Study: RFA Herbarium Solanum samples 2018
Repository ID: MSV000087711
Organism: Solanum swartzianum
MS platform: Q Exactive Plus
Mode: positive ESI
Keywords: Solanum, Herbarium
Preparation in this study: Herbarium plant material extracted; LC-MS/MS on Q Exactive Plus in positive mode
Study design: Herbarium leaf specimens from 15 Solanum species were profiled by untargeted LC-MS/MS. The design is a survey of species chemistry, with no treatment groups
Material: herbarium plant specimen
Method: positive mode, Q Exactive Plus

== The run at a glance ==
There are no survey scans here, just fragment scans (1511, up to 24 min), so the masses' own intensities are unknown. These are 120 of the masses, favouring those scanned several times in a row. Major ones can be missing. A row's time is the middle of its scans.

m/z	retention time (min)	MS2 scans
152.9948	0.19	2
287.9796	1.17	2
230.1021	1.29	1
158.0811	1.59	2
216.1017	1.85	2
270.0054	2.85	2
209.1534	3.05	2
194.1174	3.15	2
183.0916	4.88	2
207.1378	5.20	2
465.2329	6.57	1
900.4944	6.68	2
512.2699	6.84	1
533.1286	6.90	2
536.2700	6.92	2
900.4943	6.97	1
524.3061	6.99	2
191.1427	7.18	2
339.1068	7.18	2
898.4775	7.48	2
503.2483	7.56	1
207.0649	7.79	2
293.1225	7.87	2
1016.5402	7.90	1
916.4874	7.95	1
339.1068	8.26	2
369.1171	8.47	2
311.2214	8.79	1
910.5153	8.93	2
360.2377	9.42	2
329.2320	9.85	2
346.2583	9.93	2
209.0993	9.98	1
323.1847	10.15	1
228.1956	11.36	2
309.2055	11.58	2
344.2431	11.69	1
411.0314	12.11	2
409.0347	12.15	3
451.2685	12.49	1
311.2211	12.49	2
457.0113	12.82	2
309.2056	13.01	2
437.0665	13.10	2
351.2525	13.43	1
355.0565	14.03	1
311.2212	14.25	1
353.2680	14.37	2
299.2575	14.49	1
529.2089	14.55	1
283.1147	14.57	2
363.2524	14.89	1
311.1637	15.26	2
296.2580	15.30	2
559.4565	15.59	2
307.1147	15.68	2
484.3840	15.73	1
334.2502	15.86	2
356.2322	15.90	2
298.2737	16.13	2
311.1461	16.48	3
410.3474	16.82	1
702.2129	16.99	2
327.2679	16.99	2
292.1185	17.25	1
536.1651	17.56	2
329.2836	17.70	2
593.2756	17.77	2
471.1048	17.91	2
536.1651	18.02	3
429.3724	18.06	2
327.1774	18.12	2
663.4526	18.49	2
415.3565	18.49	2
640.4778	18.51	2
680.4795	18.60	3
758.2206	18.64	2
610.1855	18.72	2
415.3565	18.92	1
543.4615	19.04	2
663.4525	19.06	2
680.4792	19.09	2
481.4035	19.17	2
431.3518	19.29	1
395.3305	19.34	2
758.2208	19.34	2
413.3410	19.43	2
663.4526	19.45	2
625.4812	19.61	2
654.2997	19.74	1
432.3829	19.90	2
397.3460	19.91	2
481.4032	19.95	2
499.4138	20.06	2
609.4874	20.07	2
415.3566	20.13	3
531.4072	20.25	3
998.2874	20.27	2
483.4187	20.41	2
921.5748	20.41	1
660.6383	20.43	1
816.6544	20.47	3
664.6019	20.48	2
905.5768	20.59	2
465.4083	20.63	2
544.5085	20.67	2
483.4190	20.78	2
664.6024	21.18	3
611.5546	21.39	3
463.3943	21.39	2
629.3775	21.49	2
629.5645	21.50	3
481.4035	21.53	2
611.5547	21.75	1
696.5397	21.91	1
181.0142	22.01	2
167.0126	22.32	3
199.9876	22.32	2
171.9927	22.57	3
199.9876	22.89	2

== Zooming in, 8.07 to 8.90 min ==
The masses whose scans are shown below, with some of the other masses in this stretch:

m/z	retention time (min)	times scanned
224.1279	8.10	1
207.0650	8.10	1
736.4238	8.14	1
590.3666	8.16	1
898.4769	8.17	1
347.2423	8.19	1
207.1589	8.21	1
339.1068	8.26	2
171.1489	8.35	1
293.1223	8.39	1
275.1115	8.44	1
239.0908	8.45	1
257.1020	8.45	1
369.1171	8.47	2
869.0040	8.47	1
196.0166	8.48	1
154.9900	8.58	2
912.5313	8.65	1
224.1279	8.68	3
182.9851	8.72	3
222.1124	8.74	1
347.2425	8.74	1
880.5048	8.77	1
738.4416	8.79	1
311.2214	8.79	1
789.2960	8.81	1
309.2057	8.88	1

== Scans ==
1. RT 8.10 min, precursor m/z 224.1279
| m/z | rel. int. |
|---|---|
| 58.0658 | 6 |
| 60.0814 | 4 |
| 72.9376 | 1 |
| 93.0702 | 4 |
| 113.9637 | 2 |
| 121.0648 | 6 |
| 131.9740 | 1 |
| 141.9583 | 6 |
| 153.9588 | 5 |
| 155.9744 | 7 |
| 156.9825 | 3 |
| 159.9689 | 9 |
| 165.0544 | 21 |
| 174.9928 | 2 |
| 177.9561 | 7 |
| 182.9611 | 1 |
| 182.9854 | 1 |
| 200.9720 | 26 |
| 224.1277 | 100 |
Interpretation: Ion formula probably C12H18NO3+.

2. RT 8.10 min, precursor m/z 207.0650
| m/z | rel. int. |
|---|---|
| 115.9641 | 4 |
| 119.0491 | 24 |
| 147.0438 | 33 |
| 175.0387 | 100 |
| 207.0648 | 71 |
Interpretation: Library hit: Sinapic acid; C11H12O5; [M+H-H2O]+; COc1cc(C=CC(=O)O)cc(OC)c1O. (Cinnamic acids and derivatives).
Assigned peaks: 119.0491 C8H7O+ (loss of C3H4O3) | 147.0438 C9H7O2+ coumaroyl acylium | 175.0387 C10H7O3+ (loss of CH4O) | 207.0648 precursor

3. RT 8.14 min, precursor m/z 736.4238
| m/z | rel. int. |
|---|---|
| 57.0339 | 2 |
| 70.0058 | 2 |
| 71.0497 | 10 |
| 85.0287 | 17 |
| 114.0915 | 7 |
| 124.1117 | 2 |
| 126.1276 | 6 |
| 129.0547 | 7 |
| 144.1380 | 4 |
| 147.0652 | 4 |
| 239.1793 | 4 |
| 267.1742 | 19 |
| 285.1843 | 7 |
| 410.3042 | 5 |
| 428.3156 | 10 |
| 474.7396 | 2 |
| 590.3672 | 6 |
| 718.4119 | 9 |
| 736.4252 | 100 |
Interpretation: Ion formula probably C39H62NO12+.
Assigned peaks: 57.0339 C3H5O+ | 71.0497 C4H7O+ | 85.0287 C4H5O2+ | 114.0915 C6H12NO+ | 124.1117 C8H14N+ | 126.1276 C8H16N+ | 129.0547 C6H9O3+ | 144.1380 C8H18NO+ | 147.0652 C6H11O4+ | 239.1793 C18H23+ | 267.1742 C19H23O+ | 285.1843 C19H25O2+ | 410.3042 C27H40NO2+ | 428.3156 C27H42NO3+ | 590.3672 C33H52NO8+ (loss of C6H10O4) | 736.4252 precursor

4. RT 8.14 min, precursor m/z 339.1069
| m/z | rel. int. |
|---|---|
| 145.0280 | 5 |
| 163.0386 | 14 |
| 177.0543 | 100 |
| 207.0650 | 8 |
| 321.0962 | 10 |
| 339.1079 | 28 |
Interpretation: Composition C16H19O8+; not identified further.
Assigned peaks: 145.0280 C9H5O2+ (loss of C7H14O6) | 163.0386 C9H7O3+ (loss of C7H12O5) | 177.0543 C10H9O3+ (loss of C6H10O5) | 207.0650 C11H11O4+ (loss of C5H8O4) | 321.0962 C16H17O7+ (loss of H2O) | 339.1079 precursor

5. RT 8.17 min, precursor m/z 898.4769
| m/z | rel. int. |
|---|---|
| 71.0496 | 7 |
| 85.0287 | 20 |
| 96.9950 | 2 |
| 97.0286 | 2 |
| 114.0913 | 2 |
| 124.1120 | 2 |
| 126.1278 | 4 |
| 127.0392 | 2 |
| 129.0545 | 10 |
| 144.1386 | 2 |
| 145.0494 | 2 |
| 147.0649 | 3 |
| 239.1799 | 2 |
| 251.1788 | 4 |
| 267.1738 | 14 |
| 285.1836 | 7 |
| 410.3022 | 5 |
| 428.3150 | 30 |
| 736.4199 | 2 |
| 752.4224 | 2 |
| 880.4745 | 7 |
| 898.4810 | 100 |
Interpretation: Ion C45H72NO17+, likely [M+H]+ of C45H71NO17; structure open. Class: Steroids and steroid derivatives.
Assigned peaks: 71.0496 C4H7O+ | 85.0287 C4H5O2+ | 97.0286 C5H5O2+ | 114.0913 C6H12NO+ | 124.1120 C8H14N+ | 126.1278 C8H16N+ | 127.0392 C6H7O3+ | 129.0545 C6H9O3+ | 144.1386 C8H18NO+ | 145.0494 C6H9O4+ | 147.0649 C6H11O4+ | 239.1799 C18H23+ | 251.1788 C19H23+ | 267.1738 C19H23O+ | 285.1836 C19H25O2+ | 410.3022 C24H42O5+• | 428.3150 C27H42NO3+ | 752.4224 C39H62NO13+ (loss of C6H10O4) | 898.4810 precursor
Possible structures for C45H71NO17 [M+H]+ (probability): CC1CCC2(NC1)OC1CC3C4C(=O)C=C5CC(OC6OC(CO)C(O)C(OC7OC(CO)C(O)C(O)C7O)C6OC6OC(C)C(O)C(O)C6O)CCC5(C)C4CCC3(C)C1C2C (in silico) 0.15 | something else 0.85

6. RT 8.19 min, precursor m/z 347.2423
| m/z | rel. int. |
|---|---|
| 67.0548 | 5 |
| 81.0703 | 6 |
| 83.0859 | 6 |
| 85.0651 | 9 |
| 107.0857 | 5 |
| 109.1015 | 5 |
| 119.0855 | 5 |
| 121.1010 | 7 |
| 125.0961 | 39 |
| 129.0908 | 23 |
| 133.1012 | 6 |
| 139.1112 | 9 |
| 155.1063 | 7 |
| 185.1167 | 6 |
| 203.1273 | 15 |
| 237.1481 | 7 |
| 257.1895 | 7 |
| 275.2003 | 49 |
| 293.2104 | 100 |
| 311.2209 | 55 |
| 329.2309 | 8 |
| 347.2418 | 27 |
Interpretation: Ion C18H35O6+, likely [M+H]+ of C18H34O6; structure open.
Assigned peaks: 67.0548 C5H7+ | 81.0703 C6H9+ | 83.0859 C6H11+ | 85.0651 C5H9O+ | 107.0857 C8H11+ | 109.1015 C8H13+ | 119.0855 C9H11+ | 121.1010 C9H13+ | 125.0961 C8H13O+ | 129.0908 C7H13O2+ | 133.1012 C10H13+ | 139.1112 C9H15O+ | 155.1063 C9H15O2+ (loss of C9H20O4) | 185.1167 C10H17O3+ (loss of C8H18O3) | 203.1273 C10H19O4+ (loss of C8H16O2) | 257.1895 C18H25O+ | 275.2003 C18H27O2+ | 293.2104 C18H29O3+ (loss of 3 H2O) | 311.2209 C18H31O4+ (loss of 2 H2O) | 329.2309 C18H33O5+ (loss of H2O) | 347.2418 precursor

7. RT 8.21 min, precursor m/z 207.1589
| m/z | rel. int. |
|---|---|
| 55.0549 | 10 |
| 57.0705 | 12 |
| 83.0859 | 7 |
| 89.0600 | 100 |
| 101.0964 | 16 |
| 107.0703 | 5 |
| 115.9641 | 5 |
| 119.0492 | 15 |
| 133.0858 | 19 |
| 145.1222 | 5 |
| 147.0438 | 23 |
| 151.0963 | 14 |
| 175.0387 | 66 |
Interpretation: [M+H]+ of C10H22O4; best candidate, uncertain: Triethylene glycol monobutyl ether, CCCCOCCOCCOCCO. Class: Organooxygen compounds.
Assigned peaks: 55.0549 C4H7+ | 57.0705 C4H9+ (loss of C6H14O4) | 83.0859 C6H11+ | 89.0600 C4H9O2+ (loss of C6H14O2) | 101.0964 C6H13O+ (loss of C4H10O3) | 107.0703 C4H11O3+ (loss of C6H12O) | 133.0858 C6H13O3+ (loss of C4H10O) | 145.1222 C8H17O2+ (loss of C2H6O2) | 151.0963 C6H15O4+ (loss of C4H8)
Possible structures for C10H22O4 [M+H]+ (probability): Triethylene glycol monobutyl ether, CCCCOCCOCCOCCO 0.53 | something else 0.47

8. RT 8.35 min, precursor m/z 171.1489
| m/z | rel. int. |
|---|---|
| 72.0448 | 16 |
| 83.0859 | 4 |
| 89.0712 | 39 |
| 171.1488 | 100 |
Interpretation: Ion C9H19N2O+, likely [M+H]+ of C9H18N2O; structure open.
Assigned peaks: 72.0448 C3H6NO+ (loss of C6H13N) | 83.0859 C6H11+ (loss of C3H8N2O) | 89.0712 C3H9N2O+ (loss of C6H10) | 171.1488 precursor
Possible structures for C9H18N2O [M+H]+ (probability): 3-Cyclohexyl-1,1-dimethylurea, CN(C)C(=O)NC1CCCCC1 0.28 | something else 0.72

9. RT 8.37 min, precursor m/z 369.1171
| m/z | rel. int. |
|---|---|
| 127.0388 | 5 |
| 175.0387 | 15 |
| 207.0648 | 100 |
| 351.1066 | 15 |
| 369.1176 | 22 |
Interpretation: Composition C17H21O9+; not identified further. Class: Cinnamic acids and derivatives.
Assigned peaks: 127.0388 C6H7O3+ | 175.0387 C10H7O3+ (loss of C7H14O6) | 207.0648 C11H11O4+ (loss of C6H10O5) | 351.1066 C17H19O8+ (loss of H2O) | 369.1176 precursor

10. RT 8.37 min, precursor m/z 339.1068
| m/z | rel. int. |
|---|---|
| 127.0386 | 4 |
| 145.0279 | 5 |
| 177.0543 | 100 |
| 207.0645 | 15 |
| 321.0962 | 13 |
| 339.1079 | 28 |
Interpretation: Composition C16H19O8+; not identified further. Class: Cinnamic acids and derivatives.
Assigned peaks: 127.0386 C6H7O3+ | 145.0279 C9H5O2+ (loss of C7H14O6) | 177.0543 C10H9O3+ (loss of C6H10O5) | 207.0645 C11H11O4+ (loss of C5H8O4) | 321.0962 C16H17O7+ (loss of H2O) | 339.1079 precursor

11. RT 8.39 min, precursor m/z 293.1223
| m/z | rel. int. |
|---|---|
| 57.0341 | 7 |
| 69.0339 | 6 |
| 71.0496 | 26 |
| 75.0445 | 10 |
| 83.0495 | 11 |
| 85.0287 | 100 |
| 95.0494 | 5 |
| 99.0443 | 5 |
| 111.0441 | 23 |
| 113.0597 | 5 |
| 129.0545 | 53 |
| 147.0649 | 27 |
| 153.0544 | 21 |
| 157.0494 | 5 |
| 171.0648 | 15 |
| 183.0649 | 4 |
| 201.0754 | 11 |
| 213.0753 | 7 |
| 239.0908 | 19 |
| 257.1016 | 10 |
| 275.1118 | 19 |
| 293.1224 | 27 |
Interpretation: Composition C12H21O8+; not identified further.
Assigned peaks: 57.0341 C3H5O+ | 69.0339 C4H5O+ | 71.0496 C4H7O+ | 75.0445 C3H7O2+ | 83.0495 C5H7O+ | 85.0287 C4H5O2+ | 95.0494 C6H7O+ (loss of C6H14O7) | 99.0443 C5H7O2+ (loss of C7H14O6) | 111.0441 C6H7O2+ (loss of C6H14O6) | 113.0597 C6H9O2+ (loss of C6H12O6) | 129.0545 C6H9O3+ (loss of C6H12O5) | 147.0649 C6H11O4+ (loss of C6H10O4) | 153.0544 C8H9O3+ | 157.0494 C7H9O4+ (loss of C5H12O4) | 171.0648 C8H11O4+ (loss of C4H10O4) | 183.0649 C9H11O4+ | 201.0754 C9H13O5+ (loss of C3H8O3) | 213.0753 C10H13O5+ | 239.0908 C12H15O5+ (loss of 3 H2O) | 257.1016 C12H17O6+ (loss of 2 H2O) | 275.1118 C12H19O7+ (loss of H2O) | 293.1224 precursor

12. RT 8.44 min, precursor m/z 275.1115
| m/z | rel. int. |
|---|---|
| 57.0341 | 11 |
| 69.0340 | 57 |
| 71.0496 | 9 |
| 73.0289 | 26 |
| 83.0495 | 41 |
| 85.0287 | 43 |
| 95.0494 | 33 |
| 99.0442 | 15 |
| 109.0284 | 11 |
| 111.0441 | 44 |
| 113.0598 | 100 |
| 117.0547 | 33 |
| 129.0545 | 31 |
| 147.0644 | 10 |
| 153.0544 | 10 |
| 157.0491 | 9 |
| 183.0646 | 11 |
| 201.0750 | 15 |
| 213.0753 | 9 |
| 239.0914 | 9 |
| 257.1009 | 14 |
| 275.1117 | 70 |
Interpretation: Ion formula probably C12H19O7+.
Assigned peaks: 57.0341 C3H5O+ | 69.0340 C4H5O+ | 71.0496 C4H7O+ | 73.0289 C3H5O2+ | 83.0495 C5H7O+ (loss of C7H12O6) | 85.0287 C4H5O2+ (loss of C8H14O5) | 95.0494 C6H7O+ (loss of C6H12O6) | 99.0442 C5H7O2+ (loss of C7H12O5) | 109.0284 C6H5O2+ (loss of C6H14O5) | 111.0441 C6H7O2+ (loss of C6H12O5) | 113.0598 C6H9O2+ (loss of C6H10O5) | 117.0547 C5H9O3+ (loss of C7H10O4) | 129.0545 C6H9O3+ (loss of C6H10O4) | 147.0644 C6H11O4+ (loss of C6H8O3) | 153.0544 C8H9O3+ (loss of C4H10O4) | 157.0491 C7H9O4+ (loss of C5H10O3) | 183.0646 C9H11O4+ (loss of C3H8O3) | 201.0750 C9H13O5+ (loss of C3H6O2) | 213.0753 C10H13O5+ (loss of C2H6O2) | 239.0914 C12H15O5+ (loss of 2 H2O) | 257.1009 C12H17O6+ (loss of H2O) | 275.1117 precursor

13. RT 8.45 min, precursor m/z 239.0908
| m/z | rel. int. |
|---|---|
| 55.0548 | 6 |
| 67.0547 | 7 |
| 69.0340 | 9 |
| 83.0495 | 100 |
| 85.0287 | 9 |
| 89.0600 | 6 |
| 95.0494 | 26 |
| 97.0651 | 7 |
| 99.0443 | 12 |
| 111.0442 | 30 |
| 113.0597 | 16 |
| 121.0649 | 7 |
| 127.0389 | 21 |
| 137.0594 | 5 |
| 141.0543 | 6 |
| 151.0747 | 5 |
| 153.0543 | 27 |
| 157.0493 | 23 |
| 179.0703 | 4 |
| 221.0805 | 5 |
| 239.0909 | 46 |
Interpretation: Composition C12H15O5+; not identified further.
Assigned peaks: 55.0548 C4H7+ (loss of C8H8O5) | 67.0547 C5H7+ (loss of C7H8O5) | 69.0340 C4H5O+ (loss of C8H10O4) | 83.0495 C5H7O+ (loss of C7H8O4) | 85.0287 C4H5O2+ (loss of C8H10O3) | 89.0600 C4H9O2+ (loss of C8H6O3) | 95.0494 C6H7O+ (loss of C6H8O4) | 97.0651 C6H9O+ (loss of C6H6O4) | 99.0443 C5H7O2+ (loss of C7H8O3) | 111.0442 C6H7O2+ (loss of C6H8O3) | 113.0597 C6H9O2+ (loss of C6H6O3) | 121.0649 C8H9O+ (loss of C4H6O4) | 127.0389 C6H7O3+ (loss of C6H8O2) | 137.0594 C8H9O2+ (loss of C4H6O3) | 141.0543 C7H9O3+ (loss of C5H6O2) | 151.0747 C9H11O2+ (loss of C3H4O3) | 153.0543 C8H9O3+ (loss of C4H6O2) | 157.0493 C7H9O4+ (loss of C5H6O) | 179.0703 C10H11O3+ (loss of C2H4O2) | 221.0805 C12H13O4+ (loss of H2O) | 239.0909 precursor

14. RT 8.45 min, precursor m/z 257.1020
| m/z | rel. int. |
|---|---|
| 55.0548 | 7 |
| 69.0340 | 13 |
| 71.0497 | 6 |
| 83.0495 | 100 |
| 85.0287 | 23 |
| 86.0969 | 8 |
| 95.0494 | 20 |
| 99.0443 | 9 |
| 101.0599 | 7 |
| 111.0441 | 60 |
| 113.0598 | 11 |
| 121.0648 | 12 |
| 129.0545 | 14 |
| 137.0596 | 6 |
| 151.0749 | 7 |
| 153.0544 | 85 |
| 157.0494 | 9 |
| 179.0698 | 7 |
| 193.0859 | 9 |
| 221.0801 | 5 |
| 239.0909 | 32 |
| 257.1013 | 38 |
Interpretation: Composition C12H17O6+; not identified further. This ion alone may not settle the call.
Assigned peaks: 55.0548 C4H7+ | 69.0340 C4H5O+ (loss of C8H12O5) | 71.0497 C4H7O+ (loss of C8H10O5) | 83.0495 C5H7O+ (loss of C7H10O5) | 85.0287 C4H5O2+ (loss of C8H12O4) | 95.0494 C6H7O+ (loss of C6H10O5) | 99.0443 C5H7O2+ (loss of C7H10O4) | 101.0599 C5H9O2+ (loss of C7H8O4) | 111.0441 C6H7O2+ (loss of C6H10O4) | 113.0598 C6H9O2+ (loss of C6H8O4) | 121.0648 C8H9O+ (loss of C4H8O5) | 129.0545 C6H9O3+ (loss of C6H8O3) | 137.0596 C8H9O2+ (loss of C4H8O4) | 151.0749 C9H11O2+ (loss of C3H6O4) | 153.0544 C8H9O3+ (loss of C4H8O3) | 157.0494 C7H9O4+ (loss of C5H8O2) | 179.0698 C10H11O3+ (loss of C2H6O3) | 193.0859 C11H13O3+ (loss of CH2O2 + H2O) | 221.0801 C12H13O4+ (loss of 2 H2O) | 239.0909 C12H15O5+ (loss of H2O) | 257.1013 precursor

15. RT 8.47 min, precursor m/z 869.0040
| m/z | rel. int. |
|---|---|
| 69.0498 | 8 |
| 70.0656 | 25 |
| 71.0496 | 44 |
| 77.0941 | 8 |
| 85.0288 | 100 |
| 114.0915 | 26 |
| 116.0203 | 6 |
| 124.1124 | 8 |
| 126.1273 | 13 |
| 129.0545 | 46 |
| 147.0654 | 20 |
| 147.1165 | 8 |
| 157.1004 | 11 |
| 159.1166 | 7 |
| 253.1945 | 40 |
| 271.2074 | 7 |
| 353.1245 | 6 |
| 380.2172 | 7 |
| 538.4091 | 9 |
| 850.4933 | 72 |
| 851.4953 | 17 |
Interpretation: Low-mass fragments fit 159.1166 C12H15+, 147.1165 C11H15+, 147.0654 C6H11O4+, 129.0545 C6H9O3+, 126.1273 C8H16N+, 124.1124 C8H14N+, 114.0915 C6H12NO+, 85.0288 C4H5O2+.

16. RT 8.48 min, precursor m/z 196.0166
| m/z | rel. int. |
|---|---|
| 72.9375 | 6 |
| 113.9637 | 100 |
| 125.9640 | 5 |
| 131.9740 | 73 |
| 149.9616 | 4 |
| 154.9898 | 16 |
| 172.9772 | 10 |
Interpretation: Likely inorganic or metal-containing ion.

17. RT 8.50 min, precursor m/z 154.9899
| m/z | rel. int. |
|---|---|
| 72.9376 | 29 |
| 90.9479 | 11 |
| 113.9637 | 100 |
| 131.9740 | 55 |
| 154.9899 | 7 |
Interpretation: Likely inorganic or metal-containing ion.

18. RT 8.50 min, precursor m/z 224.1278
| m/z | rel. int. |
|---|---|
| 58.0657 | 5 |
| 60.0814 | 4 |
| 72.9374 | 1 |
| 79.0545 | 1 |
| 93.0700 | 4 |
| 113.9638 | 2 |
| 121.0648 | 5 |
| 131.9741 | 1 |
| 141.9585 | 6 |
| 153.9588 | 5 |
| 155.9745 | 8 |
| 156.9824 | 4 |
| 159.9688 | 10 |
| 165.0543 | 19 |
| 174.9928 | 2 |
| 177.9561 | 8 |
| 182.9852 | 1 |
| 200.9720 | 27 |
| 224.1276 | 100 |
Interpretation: Ion formula probably C12H18NO3+.

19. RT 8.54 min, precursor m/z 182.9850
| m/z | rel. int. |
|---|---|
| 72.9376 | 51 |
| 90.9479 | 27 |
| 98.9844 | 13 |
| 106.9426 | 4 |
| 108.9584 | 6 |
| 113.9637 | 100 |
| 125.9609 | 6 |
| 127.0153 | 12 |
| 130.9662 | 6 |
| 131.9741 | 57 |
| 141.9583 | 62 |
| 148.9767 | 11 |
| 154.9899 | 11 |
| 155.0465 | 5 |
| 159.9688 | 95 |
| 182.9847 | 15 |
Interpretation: Likely inorganic or metal-containing ion.

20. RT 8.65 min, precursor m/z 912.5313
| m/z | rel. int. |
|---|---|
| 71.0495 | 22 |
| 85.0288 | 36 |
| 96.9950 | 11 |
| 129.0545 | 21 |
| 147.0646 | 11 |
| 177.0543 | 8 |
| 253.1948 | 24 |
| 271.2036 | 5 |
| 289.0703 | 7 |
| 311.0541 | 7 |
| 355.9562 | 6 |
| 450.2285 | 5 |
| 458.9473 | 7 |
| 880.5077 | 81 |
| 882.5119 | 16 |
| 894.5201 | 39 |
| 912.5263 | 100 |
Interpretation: Ion formula probably C47H78NO16+.
Assigned peaks: 71.0495 C4H7O+ | 85.0288 C4H5O2+ | 129.0545 C6H9O3+ | 147.0646 C6H11O4+ | 177.0543 C10H9O3+ | 253.1948 C19H25+ | 289.0703 C15H13O6+ | 311.0541 C17H11O6+ | 894.5201 C47H76NO15+ (loss of H2O) | 912.5263 precursor
Possible structures for C47H77NO16 [M+H]+ (probability): CC1CCC2(OC1)OC1CC3C4CC=C5CC(OC6OC(CO)C(OC7OC(C)C(OCCN)C(O)C7O)C(O)C6OC6OC(C)C(O)C(O)C6O)CCC5(C)C4CCC3(C)C1C2C 0.29 | something else 0.71

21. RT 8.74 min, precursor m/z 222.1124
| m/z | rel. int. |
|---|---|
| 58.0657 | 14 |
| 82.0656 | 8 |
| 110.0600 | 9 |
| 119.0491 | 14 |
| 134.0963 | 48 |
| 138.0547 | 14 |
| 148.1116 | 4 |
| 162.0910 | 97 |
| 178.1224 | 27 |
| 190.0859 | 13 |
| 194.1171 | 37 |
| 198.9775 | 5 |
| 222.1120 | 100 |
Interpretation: Composition C12H16NO3+; not identified further.
Assigned peaks: 58.0657 C3H8N+ (loss of C9H8O3) | 82.0656 C5H8N+ (loss of C7H8O3) | 110.0600 C6H8NO+ (loss of C6H8O2) | 119.0491 C8H7O+ (loss of C4H9NO2) | 134.0963 C9H12N+ (loss of C3H4O3) | 138.0547 C7H8NO2+ (loss of C5H8O) | 148.1116 C10H14N+ (loss of C2H2O3) | 162.0910 C10H12NO+ (loss of C2H4O2) | 178.1224 C11H16NO+ (loss of CO2) | 190.0859 C11H12NO2+ (loss of CH4O) | 194.1171 C11H16NO2+ (loss of CO) | 222.1120 precursor
Possible structures for C12H17NO4 [M+H-H2O]+ (probability): CCC1C(C(=O)O)=C(C)NC(C)=C1C(=O)OC 0.10 | something else 0.90

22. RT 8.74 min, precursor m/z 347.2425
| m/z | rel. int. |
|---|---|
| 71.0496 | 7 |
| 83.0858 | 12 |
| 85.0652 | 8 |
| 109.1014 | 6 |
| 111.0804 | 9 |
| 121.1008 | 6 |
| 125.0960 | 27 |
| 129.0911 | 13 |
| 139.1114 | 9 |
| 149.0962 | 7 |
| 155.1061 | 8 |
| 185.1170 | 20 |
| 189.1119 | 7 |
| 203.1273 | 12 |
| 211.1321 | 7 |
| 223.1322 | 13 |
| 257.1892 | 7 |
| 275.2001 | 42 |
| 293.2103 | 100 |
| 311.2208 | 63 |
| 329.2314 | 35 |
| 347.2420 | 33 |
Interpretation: Ion C18H35O6+, likely [M+H]+ of C18H34O6; structure open.
Assigned peaks: 71.0496 C4H7O+ | 83.0858 C6H11+ | 85.0652 C5H9O+ | 109.1014 C8H13+ | 111.0804 C7H11O+ | 121.1008 C9H13+ | 125.0960 C8H13O+ | 129.0911 C7H13O2+ | 139.1114 C9H15O+ | 149.0962 C10H13O+ | 155.1061 C9H15O2+ (loss of C9H20O4) | 185.1170 C10H17O3+ (loss of C8H18O3) | 189.1119 C9H17O4+ (loss of C9H18O2) | 203.1273 C10H19O4+ (loss of C8H16O2) | 257.1892 C18H25O+ | 275.2001 C18H27O2+ | 293.2103 C18H29O3+ (loss of 3 H2O) | 311.2208 C18H31O4+ (loss of 2 H2O) | 329.2314 C18H33O5+ (loss of H2O) | 347.2420 precursor

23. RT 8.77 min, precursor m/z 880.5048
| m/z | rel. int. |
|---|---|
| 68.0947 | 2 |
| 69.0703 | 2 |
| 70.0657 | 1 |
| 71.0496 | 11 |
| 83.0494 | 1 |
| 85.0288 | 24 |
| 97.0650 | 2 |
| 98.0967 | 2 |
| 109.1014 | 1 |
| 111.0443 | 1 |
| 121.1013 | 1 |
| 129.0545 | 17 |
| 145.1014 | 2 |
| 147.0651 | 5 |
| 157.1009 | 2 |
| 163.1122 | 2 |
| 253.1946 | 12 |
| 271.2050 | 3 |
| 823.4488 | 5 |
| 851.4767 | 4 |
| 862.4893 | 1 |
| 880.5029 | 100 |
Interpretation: Ion formula probably C46H74NO15+.
Assigned peaks: 69.0703 C5H9+ | 70.0657 C4H8N+ | 71.0496 C4H7O+ | 83.0494 C5H7O+ | 85.0288 C4H5O2+ | 97.0650 C6H9O+ | 98.0967 C6H12N+ | 109.1014 C8H13+ | 111.0443 C6H7O2+ | 121.1013 C9H13+ | 129.0545 C6H9O3+ | 145.1014 C11H13+ | 147.0651 C6H11O4+ | 157.1009 C12H13+ | 163.1122 C11H15O+ | 253.1946 C19H25+ | 271.2050 C19H27O+ | 851.4767 C45H71O15+ (loss of CH3N) | 880.5029 precursor

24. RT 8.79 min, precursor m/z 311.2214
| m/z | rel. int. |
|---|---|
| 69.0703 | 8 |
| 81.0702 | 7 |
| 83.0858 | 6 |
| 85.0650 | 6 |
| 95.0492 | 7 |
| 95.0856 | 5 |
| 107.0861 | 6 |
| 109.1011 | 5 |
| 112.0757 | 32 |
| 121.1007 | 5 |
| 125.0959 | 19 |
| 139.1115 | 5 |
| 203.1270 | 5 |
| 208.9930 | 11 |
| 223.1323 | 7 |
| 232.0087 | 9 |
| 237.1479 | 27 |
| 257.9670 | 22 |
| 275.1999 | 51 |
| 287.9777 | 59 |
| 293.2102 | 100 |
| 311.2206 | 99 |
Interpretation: Comes out with scan 22, and the two masses fit one molecule, C18H34O6, as [M+H]+ there and [M+H-2H2O]+ here. The ion is then C18H31O4+.
Assigned peaks: 69.0703 C5H9+ | 81.0702 C6H9+ | 83.0858 C6H11+ | 85.0650 C5H9O+ | 95.0492 C6H7O+ | 95.0856 C7H11+ | 107.0861 C8H11+ | 109.1011 C8H13+ | 121.1007 C9H13+ (loss of C9H18O4) | 125.0959 C8H13O+ (loss of C10H18O3) | 139.1115 C9H15O+ (loss of C9H16O3) | 203.1270 C10H19O4+ (loss of C8H12) | 223.1323 C13H19O3+ (loss of C5H12O) | 237.1479 C14H21O3+ (loss of C4H10O) | 275.1999 C18H27O2+ (loss of 2 H2O) | 293.2102 C18H29O3+ (loss of H2O) | 311.2206 precursor

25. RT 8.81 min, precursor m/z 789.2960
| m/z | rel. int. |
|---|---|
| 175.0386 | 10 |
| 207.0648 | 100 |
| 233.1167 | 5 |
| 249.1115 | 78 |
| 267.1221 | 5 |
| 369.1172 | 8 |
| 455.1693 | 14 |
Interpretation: Ion C39H49O17+, likely [M+H]+ of C39H48O17; structure open. Class: Lignan glycosides.
Assigned peaks: 175.0386 C10H7O3+ | 207.0648 C11H11O4+ | 233.1167 C14H17O3+ | 249.1115 C14H17O4+ | 267.1221 C14H19O5+ | 369.1172 C17H21O9+ | 455.1693 C25H27O8+
Possible structures for C39H48O17 [M+H]+ (probability): COc1cc(C=CC(=O)OCC2OC(OCC3C(CO)Cc4cc(OC)c(O)c(OC)c4C3c3cc(OC)c(O)c(OC)c3)C(O)C(O)C2O)cc(OC)c1O 0.48 | COc1cc(C=CC(=O)OCC2OC(OCC3C(Cc4cc(OC)c(O)c(OC)c4)COC3c3cc(OC)c(O)c(OC)c3)C(O)C(O)C2O)cc(OC)c1O 0.06 | COc1cc(C=CC(=O)OCC2OC(OCC3C(OC)Cc4cc(OC)c(O)c(OC)c4C3c3cc(OC)c(O)c(OC)c3)C(O)C(O)C2O)cc(OC)c1O 0.06 | something else 0.40

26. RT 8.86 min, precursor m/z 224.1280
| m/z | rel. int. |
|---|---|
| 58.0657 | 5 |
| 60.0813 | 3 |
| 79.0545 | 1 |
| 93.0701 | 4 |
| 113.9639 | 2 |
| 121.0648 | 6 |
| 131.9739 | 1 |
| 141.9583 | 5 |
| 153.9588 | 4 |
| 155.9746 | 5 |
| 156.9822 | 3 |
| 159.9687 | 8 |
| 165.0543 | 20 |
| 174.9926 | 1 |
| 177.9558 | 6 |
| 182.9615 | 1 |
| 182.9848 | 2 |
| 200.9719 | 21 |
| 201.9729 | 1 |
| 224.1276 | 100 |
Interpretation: Ion formula probably C12H18NO3+.

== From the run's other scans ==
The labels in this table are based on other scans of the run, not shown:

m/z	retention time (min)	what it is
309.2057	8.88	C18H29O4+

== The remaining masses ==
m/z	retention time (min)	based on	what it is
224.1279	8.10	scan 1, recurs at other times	tentatively C12H18NO3+ (perhaps background, or a peak's tail)
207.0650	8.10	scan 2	putatively Sinapic acid, C11H12O5 [M+H-H2O]+
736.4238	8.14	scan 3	tentatively C39H62NO12+
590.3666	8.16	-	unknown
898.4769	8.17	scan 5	probably C45H71NO17 [M+H]+
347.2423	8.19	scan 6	probably C18H34O6 [M+H]+
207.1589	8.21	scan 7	tentatively Triethylene glycol monobutyl ether, C10H22O4 [M+H]+, usually a lab contaminant
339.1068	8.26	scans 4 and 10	C16H19O8+
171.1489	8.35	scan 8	probably C9H18N2O [M+H]+
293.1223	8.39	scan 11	C12H21O8+
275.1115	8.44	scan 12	tentatively C12H19O7+
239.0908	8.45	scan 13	C12H15O5+
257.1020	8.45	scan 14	probably C12H17O6+
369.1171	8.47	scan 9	C17H21O9+
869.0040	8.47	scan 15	unknown
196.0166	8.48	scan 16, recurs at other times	probably an inorganic or metal-containing ion (perhaps background, or a peak's tail)
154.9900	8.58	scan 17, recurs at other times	probably an inorganic or metal-containing ion (perhaps background, or a peak's tail)
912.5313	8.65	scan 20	tentatively C47H78NO16+
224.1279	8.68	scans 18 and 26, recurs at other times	tentatively C12H18NO3+ (perhaps background, or a peak's tail)
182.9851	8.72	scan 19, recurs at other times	probably an inorganic or metal-containing ion (perhaps background, or a peak's tail)
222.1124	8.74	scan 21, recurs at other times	C12H16NO3+ (perhaps background, or a peak's tail)
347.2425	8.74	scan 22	probably C18H34O6 [M+H]+
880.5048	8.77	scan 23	tentatively C46H74NO15+
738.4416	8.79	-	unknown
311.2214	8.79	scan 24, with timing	probably [M+H-2H2O]+ of the molecule that gives 347.2425 (C18H34O6)
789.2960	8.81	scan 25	probably C39H48O17 [M+H]+

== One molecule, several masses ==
- At 8.74 min, 2 masses probably come from one molecule, C18H34O6: 347.2425 [M+H]+ and 311.2214 [M+H-2H2O]+.